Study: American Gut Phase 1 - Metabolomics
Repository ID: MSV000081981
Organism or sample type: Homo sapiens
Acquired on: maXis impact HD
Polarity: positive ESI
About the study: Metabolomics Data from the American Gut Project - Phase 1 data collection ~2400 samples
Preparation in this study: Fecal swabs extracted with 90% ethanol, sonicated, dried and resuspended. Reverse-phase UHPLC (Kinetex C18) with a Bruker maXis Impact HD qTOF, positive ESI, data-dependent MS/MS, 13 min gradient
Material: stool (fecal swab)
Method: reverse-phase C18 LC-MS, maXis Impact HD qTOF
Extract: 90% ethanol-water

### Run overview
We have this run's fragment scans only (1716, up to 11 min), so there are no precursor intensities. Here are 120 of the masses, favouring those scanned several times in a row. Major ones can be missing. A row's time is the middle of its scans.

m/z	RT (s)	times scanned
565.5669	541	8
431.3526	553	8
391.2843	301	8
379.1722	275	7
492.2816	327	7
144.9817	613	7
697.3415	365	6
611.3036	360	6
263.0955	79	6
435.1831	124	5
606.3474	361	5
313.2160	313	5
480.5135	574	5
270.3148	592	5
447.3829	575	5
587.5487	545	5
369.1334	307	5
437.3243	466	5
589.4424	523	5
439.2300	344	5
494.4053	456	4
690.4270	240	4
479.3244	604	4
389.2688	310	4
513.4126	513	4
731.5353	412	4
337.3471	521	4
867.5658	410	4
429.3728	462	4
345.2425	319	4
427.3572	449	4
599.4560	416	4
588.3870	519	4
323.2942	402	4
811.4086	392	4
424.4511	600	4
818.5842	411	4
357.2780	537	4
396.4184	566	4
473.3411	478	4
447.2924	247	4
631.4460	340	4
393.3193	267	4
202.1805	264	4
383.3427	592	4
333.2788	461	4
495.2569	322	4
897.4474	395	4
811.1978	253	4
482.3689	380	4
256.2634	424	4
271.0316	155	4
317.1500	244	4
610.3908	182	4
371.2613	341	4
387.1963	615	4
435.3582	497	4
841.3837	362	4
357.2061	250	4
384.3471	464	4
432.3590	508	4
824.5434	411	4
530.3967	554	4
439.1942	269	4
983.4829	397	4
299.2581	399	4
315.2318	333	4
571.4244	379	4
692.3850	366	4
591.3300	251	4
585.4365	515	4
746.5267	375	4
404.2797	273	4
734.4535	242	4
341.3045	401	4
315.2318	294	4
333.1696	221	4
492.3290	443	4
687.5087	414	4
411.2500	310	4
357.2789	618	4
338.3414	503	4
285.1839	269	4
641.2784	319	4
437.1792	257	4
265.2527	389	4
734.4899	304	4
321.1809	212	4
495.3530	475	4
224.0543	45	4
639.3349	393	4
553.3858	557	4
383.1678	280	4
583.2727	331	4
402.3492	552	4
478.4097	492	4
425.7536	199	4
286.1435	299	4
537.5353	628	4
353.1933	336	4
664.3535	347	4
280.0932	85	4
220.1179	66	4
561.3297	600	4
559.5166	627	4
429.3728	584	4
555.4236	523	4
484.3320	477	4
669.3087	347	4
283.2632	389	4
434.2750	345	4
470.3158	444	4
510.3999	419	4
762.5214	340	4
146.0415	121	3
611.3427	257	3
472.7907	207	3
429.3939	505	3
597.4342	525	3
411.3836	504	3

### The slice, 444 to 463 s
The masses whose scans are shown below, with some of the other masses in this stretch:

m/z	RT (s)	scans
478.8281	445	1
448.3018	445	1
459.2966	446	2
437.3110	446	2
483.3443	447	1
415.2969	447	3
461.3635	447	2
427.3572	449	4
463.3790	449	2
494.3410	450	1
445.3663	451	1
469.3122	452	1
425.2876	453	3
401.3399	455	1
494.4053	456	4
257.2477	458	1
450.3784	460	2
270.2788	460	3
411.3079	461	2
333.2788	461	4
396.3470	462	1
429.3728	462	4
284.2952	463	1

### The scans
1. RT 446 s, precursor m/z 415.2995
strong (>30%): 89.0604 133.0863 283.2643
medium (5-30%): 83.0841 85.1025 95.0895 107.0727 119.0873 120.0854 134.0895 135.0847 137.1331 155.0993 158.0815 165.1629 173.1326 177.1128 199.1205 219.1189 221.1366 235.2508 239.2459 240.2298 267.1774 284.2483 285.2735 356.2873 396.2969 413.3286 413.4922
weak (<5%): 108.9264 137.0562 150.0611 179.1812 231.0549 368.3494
Small ions: 173.1326 C13H17+, 165.1629 C12H21+, 158.0815 C7H12NO3+, 133.0863 C6H13O3+, 89.0604 C4H9O2+. Commonly read as 133.0863 (polyethylene glycol unit), 89.0604 (polyethylene glycol unit), though other structures fit.

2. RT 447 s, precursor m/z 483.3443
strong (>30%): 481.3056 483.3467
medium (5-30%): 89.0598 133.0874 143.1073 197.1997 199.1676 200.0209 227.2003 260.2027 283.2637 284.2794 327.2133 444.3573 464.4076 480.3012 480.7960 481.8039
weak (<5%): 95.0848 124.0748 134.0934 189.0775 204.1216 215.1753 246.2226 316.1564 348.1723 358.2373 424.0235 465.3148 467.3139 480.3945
The ion is C29H48NaO4+. This ion alone may not settle the call. Much of the strong signal is not assigned to this ion.

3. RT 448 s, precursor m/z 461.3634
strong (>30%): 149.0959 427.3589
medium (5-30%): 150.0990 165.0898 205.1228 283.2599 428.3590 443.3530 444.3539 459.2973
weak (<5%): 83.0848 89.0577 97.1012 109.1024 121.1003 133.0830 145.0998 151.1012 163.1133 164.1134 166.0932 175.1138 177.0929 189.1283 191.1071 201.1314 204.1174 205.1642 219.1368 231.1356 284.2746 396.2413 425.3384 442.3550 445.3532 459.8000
Losses from the precursor: H2O to 443.3530. Best ion formula, uncertain: C29H49O4+. This ion alone may not settle the call. Confidence 0.60.

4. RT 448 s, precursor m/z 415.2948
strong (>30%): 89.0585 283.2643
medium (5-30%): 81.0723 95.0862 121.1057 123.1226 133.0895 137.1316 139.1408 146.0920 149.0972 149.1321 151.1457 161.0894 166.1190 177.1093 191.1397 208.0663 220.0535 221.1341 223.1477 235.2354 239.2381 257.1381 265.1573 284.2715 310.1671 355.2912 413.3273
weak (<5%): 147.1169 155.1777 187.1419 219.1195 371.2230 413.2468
Small ions: 149.1321 C11H17+, 137.1316 C10H17+, 95.0862 C7H11+.

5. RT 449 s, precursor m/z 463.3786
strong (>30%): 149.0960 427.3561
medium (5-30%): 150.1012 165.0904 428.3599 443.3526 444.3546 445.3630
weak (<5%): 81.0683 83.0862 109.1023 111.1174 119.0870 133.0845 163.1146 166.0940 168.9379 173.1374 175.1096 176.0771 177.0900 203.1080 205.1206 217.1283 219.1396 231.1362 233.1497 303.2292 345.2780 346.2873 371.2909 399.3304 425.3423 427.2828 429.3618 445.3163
Losses from the precursor: 2 H2O to 427.3561. The ion is C29H51O4+. This scan alone may not settle the call. Confidence 0.96.

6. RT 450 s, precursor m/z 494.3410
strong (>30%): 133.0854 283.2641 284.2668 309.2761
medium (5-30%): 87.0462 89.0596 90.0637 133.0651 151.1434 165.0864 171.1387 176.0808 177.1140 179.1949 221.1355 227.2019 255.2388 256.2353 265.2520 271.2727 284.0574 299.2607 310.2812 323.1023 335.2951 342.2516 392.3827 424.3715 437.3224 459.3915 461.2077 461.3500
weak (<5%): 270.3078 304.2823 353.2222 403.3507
Small ions: 171.1387 C10H19O2+, 89.0596 C4H9O2+. Commonly read as 89.0596 (polyethylene glycol unit), though other structures fit.

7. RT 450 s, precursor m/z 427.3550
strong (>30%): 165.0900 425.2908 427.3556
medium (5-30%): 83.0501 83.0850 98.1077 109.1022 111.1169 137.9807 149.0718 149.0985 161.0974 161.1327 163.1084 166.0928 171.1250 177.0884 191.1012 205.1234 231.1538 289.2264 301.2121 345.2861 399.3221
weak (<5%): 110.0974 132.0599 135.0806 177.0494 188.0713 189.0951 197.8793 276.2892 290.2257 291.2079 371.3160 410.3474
The ion is C29H47O2+. This scan alone may not settle the call.

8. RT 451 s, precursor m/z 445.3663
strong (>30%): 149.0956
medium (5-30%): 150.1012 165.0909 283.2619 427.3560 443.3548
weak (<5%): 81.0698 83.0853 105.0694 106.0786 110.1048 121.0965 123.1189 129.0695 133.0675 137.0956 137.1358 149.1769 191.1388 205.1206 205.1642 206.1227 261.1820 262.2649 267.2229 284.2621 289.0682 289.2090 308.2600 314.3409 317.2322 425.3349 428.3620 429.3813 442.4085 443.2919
The ion is C29H49O3+. Confidence 0.95.

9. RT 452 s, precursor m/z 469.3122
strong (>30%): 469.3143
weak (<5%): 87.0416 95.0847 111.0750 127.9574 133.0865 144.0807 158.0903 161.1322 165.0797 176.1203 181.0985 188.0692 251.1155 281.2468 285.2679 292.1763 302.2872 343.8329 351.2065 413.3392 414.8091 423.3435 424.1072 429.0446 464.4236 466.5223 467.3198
Best ion formula, uncertain: C24H46NaO7+. This ion alone may not settle the call.

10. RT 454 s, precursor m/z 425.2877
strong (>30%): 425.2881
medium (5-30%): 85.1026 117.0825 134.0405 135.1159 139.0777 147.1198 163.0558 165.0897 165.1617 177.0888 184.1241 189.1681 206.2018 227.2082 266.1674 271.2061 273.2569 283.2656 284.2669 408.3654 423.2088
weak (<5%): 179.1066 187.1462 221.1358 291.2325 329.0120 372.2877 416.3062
Best ion formula, uncertain: C22H42NaO6+. This scan alone may not settle the call.

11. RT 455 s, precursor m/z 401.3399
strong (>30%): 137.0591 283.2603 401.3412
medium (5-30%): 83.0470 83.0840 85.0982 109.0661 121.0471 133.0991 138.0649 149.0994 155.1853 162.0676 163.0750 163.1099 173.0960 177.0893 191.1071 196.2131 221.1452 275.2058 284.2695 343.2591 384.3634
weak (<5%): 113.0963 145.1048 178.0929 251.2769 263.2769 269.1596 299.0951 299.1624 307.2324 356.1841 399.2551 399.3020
The ion is C27H45O2+. This scan alone may not settle the call.

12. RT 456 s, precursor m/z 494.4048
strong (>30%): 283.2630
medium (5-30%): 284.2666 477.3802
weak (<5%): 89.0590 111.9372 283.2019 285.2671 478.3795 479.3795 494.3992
The ion is C26H56NO7+. Much of the strong signal is not assigned to this ion.

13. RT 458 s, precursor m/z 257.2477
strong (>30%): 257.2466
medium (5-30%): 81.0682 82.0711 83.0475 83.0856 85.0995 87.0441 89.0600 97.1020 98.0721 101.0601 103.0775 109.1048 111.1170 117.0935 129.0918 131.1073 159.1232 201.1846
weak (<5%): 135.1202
Losses from the precursor: C4H8 to 201.1846. The ion is C16H33O2+.

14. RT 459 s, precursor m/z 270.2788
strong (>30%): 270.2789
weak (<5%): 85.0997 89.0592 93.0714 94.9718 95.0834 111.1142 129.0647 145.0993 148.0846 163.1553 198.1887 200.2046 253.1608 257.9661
The ion is C17H36NO+. This scan alone may not settle the call.

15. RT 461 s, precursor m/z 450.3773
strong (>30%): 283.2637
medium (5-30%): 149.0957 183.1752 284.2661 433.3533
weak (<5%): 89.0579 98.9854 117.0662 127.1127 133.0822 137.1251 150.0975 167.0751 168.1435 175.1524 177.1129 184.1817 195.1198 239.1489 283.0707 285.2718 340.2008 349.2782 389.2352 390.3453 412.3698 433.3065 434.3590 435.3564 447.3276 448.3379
The ion is C24H52NO6+. Much of the strong signal is not assigned to this ion.

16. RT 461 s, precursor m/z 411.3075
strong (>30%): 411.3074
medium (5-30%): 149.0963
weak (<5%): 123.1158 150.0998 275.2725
C22H44NaO5+; most likely C22H44O5 as [M+Na]+. No structure assigned. This ion alone may not settle the call. Confidence 0.82.

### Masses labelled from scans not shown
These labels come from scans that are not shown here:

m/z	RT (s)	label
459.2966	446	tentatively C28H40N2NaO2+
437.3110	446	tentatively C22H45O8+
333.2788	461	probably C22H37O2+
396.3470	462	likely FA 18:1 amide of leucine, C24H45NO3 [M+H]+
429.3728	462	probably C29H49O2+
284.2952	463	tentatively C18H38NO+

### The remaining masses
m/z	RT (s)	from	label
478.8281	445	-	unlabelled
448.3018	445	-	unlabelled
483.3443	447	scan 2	probably C29H48NaO4+ (the spectrum may be mixed)
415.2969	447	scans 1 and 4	unlabelled
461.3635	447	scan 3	tentatively C29H49O4+
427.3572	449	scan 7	probably C29H47O2+
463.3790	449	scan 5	probably C29H51O4+
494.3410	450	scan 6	unlabelled
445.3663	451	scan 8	C29H49O3+
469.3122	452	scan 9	tentatively C24H46NaO7+
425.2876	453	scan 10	tentatively C22H42NaO6+
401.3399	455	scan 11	probably C27H45O2+
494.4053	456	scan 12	probably C26H56NO7+ (the spectrum may be mixed)
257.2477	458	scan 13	probably C16H33O2+
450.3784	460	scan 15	probably C24H52NO6+ (the spectrum may be mixed)
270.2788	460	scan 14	probably C17H36NO+
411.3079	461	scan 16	probably C22H44O5 [M+Na]+